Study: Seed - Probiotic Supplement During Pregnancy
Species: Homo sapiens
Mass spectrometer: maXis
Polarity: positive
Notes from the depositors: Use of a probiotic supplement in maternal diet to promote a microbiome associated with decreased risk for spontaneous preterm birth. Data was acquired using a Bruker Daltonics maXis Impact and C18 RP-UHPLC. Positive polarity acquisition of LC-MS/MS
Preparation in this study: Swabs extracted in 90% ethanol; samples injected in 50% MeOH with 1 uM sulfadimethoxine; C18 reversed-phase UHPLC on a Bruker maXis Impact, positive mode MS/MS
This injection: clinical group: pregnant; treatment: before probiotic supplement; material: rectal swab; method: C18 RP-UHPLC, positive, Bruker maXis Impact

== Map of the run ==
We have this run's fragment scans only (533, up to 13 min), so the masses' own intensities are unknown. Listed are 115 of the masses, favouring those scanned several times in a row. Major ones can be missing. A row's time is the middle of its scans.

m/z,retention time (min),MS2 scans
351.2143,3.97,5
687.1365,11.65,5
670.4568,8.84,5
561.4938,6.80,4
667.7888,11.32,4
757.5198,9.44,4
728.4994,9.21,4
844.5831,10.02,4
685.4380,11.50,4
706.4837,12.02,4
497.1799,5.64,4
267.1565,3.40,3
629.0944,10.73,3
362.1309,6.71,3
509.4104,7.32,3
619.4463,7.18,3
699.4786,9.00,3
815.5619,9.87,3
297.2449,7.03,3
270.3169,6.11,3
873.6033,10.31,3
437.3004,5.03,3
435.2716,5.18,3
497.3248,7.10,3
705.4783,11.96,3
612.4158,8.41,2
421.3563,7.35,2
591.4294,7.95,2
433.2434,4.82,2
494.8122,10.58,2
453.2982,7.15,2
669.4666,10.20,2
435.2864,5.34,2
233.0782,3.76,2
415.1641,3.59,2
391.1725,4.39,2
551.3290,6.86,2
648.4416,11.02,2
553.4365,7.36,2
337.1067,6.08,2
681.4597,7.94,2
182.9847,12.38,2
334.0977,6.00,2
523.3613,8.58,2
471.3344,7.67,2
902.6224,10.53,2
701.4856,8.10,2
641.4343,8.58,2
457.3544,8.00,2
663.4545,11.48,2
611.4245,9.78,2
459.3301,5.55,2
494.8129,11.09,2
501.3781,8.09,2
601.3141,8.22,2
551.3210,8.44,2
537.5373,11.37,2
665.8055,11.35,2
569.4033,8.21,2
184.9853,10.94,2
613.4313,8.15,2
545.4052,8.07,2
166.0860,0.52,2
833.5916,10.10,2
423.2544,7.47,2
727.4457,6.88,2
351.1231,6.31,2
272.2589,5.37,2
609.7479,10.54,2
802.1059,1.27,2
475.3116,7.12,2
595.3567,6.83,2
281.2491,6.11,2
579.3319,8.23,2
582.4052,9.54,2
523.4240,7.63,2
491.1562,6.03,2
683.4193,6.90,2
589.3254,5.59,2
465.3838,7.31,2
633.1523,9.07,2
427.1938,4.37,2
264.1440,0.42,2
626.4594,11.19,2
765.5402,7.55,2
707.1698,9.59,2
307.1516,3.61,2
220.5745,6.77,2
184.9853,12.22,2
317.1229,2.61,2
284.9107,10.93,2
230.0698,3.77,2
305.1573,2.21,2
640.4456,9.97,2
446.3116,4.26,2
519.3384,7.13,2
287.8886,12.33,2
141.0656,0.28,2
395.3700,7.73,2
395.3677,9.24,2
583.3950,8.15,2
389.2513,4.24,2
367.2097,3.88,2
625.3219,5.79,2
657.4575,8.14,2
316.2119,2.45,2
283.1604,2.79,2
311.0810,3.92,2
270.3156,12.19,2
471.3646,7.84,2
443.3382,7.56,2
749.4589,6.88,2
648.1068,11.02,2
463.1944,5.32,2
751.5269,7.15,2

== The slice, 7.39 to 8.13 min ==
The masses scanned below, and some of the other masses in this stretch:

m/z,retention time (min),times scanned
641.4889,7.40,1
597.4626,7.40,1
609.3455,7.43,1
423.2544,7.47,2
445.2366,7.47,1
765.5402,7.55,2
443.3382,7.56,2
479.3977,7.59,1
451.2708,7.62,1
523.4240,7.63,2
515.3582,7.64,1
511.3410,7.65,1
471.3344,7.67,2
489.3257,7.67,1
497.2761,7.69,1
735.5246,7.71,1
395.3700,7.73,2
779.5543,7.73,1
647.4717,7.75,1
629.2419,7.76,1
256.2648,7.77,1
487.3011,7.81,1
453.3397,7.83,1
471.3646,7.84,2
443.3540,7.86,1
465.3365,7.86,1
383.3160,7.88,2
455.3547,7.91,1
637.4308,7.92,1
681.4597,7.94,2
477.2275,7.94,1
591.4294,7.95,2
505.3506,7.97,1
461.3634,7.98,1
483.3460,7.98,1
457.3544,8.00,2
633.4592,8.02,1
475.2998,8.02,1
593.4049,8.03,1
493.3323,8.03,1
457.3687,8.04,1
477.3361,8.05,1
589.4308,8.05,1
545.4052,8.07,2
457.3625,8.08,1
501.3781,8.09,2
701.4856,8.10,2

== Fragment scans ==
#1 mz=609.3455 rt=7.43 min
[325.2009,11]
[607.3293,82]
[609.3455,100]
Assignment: Ion formula probably C34H50NaO8+.

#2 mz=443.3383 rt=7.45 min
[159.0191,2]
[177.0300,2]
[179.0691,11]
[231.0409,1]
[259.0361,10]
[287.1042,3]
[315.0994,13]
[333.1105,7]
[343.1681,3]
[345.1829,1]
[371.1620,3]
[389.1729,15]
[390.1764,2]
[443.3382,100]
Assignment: Ion formula probably C23H48NaO6+. This ion alone may not settle the call.

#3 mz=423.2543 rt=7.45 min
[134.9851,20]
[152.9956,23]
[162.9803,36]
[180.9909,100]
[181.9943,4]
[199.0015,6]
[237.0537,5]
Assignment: [M+H]+ of C20H39O7P; best candidate, uncertain: dibutyl 2-dibutoxyphosphorylbutanedioate, CCCCOC(=O)CC(C(=O)OCCCC)P(=O)(OCCCC)OCCCC. Confidence 0.64.
Peaks: 134.9851 C3H4O4P+; 152.9956 C3H6O5P+; 162.9803 C4H4O5P+; 180.9909 C4H6O6P+; 237.0537 C8H14O6P+
Structure candidates for C20H39O7P [M+H]+, most likely first: dibutyl 2-dibutoxyphosphorylbutanedioate, CCCCOC(=O)CC(C(=O)OCCCC)P(=O)(OCCCC)OCCCC (64%); not listed (36%)

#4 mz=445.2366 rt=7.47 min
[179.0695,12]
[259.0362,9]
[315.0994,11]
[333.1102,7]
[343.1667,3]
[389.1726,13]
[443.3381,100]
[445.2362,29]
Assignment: Comes out with scan 3, and together they fit one molecule, C20H39O7P, as [M+H]+ there and [M+Na]+ here. That would make the ion C20H39NaO7P+.

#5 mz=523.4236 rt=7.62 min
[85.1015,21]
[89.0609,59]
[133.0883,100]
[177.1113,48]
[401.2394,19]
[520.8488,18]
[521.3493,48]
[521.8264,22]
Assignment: Ion formula probably C28H59O8+. A better scan would help confirm this. Much of the strong signal is not assigned to this ion.

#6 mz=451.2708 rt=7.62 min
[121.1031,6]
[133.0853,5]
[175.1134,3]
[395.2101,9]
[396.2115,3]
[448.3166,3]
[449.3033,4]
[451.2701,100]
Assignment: [M+H]+ of C25H38O7; best candidate, uncertain: Laserpitin, CC=C(C)C(=O)OC1CC(C)(O)C(=O)C(OC(=O)C(C)=CC)C2(C)CCC(O)(C(C)C)C12. A better scan would help confirm this. Confidence 0.64.
Peaks: 175.1134 C12H15O+; 395.2101 C21H31O7+ (loss of C4H8); 451.2701 C25H39O7+ precursor
Structure candidates for C25H38O7 [M+H]+, most likely first: Laserpitin, CC=C(C)C(=O)OC1CC(C)(O)C(=O)C(OC(=O)C(C)=CC)C2(C)CCC(O)(C(C)C)C12 (64%); not listed (36%)

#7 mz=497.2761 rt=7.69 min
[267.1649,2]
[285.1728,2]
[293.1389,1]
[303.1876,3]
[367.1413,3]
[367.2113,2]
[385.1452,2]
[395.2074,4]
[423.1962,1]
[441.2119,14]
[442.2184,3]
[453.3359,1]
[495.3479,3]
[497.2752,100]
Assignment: [M+Na]+ of C28H43O4P; best candidate, uncertain: bis(2,4-ditert-butylphenyl) hydrogen phosphate, CC(C)(C)c1ccc(OP(=O)(O)Oc2ccc(C(C)(C)C)cc2C(C)(C)C)c(C(C)(C)C)c1. Confidence 0.52. Class: Organic phosphoric acids and derivatives. This ion alone may not settle the call.
Peaks: 367.1413 C20H25NaO3P+; 441.2119 C24H35NaO4P+ (loss of C4H8); 497.2752 C28H43NaO4P+ precursor

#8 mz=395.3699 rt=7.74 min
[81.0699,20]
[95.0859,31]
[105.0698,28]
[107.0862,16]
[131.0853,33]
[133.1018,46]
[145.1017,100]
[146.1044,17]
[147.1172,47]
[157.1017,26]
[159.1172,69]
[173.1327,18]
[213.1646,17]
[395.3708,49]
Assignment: Ion C29H47+, likely [M+H-2H2O]+ of C29H50O2; structure open. Confidence 0.90.
Peaks: 81.0699 C6H9+; 95.0859 C7H11+; 105.0698 C8H9+; 107.0862 C8H11+; 131.0853 C10H11+; 133.1018 C10H13+; 145.1017 C11H13+; 147.1172 C11H15+; 157.1017 C12H13+; 159.1172 C12H15+; 173.1327 C13H17+; 213.1646 C16H21+; 395.3708 C29H47+ precursor

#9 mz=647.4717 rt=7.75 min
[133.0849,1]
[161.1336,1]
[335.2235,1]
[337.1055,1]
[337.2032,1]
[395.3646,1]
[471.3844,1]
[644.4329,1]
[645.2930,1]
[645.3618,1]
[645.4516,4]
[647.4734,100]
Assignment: Formula candidates: C42H63O5+ 0.14. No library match.

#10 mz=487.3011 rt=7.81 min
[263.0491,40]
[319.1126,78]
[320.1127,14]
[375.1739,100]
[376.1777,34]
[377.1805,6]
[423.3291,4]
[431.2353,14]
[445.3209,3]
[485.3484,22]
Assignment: [M+H]+ of C29H43O4P; best candidate, uncertain: CC(C)(C)c1cc2c(c(C(C)(C)C)c1)OP(=O)(O)Oc1c(cc(C(C)(C)C)cc1C(C)(C)C)C2. Confidence 0.57.
Peaks: 319.1126 C17H20O4P+; 375.1739 C21H28O4P+; 431.2353 C25H36O4P+ (loss of C4H8)
Structure candidates for C29H43O4P [M+H]+, most likely first: CC(C)(C)c1cc2c(c(C(C)(C)C)c1)OP(=O)(O)Oc1c(cc(C(C)(C)C)cc1C(C)(C)C)C2 (57%); not listed (43%)

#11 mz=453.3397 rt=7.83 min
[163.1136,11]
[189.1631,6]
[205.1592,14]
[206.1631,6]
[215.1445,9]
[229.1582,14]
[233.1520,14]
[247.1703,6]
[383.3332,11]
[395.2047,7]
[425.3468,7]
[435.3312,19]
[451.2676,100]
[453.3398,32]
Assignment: The ion is C30H45O3+.

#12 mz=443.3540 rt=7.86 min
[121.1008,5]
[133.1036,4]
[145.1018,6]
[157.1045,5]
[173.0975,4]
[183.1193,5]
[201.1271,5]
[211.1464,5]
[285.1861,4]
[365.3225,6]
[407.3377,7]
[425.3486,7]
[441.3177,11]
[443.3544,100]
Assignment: The ion is C29H47O3+.

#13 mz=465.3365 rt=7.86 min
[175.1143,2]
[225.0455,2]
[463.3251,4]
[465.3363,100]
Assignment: The ion is C29H46NaO3+. This ion alone may not settle the call.

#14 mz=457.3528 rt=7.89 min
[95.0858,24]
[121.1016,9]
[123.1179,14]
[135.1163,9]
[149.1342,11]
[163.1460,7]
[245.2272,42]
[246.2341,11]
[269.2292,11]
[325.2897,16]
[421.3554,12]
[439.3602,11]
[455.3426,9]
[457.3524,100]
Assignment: Small ions: 149.1342 C11H17+, 123.1179 C9H15+. No formula scored well. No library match.

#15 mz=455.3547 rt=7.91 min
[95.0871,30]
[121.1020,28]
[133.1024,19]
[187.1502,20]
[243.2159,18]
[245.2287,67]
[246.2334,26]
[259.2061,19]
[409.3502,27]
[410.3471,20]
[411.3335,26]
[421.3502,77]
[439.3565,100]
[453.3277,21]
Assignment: Ion formula probably C30H47O3+.

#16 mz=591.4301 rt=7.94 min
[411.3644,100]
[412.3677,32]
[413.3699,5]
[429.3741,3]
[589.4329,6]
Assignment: Ion formula probably C35H59O7+. A better scan would help confirm this. Confidence 0.67.
Peaks: 411.3644 C29H47O+
Structure candidates for C35H58O7 [M+H]+, most likely first: CCC(CCC(C)C1CCC2C3C(=O)C=C4CC(OC5OC(CO)C(O)C(O)C5O)CCC4(C)C3CCC12C)C(C)C (28%); not listed (72%)

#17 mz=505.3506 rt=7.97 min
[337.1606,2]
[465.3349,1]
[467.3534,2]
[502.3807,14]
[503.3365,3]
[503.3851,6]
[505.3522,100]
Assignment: Ion formula probably C28H50NaO6+. This ion alone may not settle the call.

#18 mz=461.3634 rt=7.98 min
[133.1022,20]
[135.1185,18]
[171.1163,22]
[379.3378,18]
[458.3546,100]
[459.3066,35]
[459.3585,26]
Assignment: Ion formula probably C29H49O4+. A better scan would help confirm this.

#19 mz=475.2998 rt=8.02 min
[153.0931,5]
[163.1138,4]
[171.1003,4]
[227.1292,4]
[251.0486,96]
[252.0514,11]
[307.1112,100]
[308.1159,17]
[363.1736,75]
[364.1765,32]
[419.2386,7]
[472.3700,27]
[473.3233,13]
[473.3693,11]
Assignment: Ion C28H44O4P+, likely [M+H]+ of C28H43O4P; structure open. Confidence 0.88.
Peaks: 307.1112 C16H20O4P+; 363.1736 C20H28O4P+; 419.2386 C24H36O4P+ (loss of C4H8)

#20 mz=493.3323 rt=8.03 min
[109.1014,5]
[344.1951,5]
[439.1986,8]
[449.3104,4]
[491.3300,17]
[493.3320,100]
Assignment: Ion formula probably C30H46NaO4+. This ion alone may not settle the call.

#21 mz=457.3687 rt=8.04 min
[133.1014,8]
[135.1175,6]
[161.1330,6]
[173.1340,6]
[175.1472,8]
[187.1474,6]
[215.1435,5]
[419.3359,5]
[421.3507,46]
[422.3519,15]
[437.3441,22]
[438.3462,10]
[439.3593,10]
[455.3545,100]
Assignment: Ion formula probably C30H49O3+. A better scan would help confirm this.

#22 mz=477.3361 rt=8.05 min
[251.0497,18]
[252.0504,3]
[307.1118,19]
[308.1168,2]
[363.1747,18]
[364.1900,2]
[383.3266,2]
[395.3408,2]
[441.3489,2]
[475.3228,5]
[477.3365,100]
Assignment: The ion is C30H46NaO3+. This ion alone may not settle the call.

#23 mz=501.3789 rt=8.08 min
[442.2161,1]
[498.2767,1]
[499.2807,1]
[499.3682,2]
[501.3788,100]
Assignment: Ion formula probably C28H53O7+. This ion alone may not settle the call.

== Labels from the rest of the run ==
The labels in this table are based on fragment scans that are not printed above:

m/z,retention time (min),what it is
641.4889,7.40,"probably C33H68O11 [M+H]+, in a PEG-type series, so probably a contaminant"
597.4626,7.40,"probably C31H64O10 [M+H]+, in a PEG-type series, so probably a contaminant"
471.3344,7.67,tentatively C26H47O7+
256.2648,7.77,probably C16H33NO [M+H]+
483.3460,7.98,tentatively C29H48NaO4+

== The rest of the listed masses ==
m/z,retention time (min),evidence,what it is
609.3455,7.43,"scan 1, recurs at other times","tentatively C34H50NaO8+ (perhaps background, or a peak's tail)"
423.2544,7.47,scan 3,"tentatively dibutyl 2-dibutoxyphosphorylbutanedioate, C20H39O7P [M+H]+, usually a lab contaminant"
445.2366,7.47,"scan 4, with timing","probably [M+Na]+ of the molecule that gives 423.2544 (tentatively dibutyl 2-dibutoxyphosphorylbutanedioate), usually a lab contaminant"
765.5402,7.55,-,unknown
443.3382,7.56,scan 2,tentatively C23H48NaO6+
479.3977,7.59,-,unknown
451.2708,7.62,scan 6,"tentatively Laserpitin, C25H38O7 [M+H]+"
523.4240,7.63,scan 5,tentatively C28H59O8+ (the spectrum may be mixed)
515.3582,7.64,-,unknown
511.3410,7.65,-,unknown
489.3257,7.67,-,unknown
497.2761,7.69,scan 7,"tentatively bis(2,4-ditert-butylphenyl) hydrogen phosphate, C28H43O4P [M+Na]+, usually a lab contaminant"
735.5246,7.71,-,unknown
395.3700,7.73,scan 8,probably C29H50O2 [M+H-2H2O]+
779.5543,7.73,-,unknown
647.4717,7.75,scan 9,unknown
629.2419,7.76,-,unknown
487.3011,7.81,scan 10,"tentatively CC(C)(C)c1cc2c(c(C(C)(C)C)c1)OP(=O)(O)Oc1c(cc(C(C)(C)C)cc1C(C)(C)C)C2, C29H43O4P [M+H]+, usually a lab contaminant"
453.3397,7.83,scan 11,probably C30H45O3+
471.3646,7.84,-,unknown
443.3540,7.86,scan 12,probably C29H47O3+
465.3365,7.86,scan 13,probably C29H46NaO3+
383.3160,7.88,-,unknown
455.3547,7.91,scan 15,tentatively C30H47O3+
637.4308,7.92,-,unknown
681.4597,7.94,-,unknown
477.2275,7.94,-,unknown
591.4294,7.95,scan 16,tentatively C35H59O7+
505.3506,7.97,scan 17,tentatively C28H50NaO6+
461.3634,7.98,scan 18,tentatively C29H49O4+
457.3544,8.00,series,"likely a PEG-type polymer or detergent, in a series with steps of C2H4O"
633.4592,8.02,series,"likely a PEG-type polymer or detergent, in a series with steps of C2H4O"
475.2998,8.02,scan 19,probably C28H43O4P [M+H]+
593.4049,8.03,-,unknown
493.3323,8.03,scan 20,tentatively C30H46NaO4+
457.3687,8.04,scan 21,tentatively C30H49O3+
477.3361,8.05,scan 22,probably C30H46NaO3+
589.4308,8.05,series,"likely a PEG-type polymer or detergent, in a series with steps of C2H4O"
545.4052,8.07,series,"likely a PEG-type polymer or detergent, in a series with steps of C2H4O"
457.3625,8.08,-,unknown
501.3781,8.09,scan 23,"tentatively C28H53O7+, in a PEG-type series, so probably a contaminant"
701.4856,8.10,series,"likely a PEG-type polymer or detergent, in a series with steps of C2H4O"

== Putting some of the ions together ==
- At 7.47 min, 2 masses probably come from one molecule, tentatively dibutyl 2-dibutoxyphosphorylbutanedioate (C20H39O7P), usually a lab contaminant: 423.2544 [M+H]+ and 445.2366 [M+Na]+.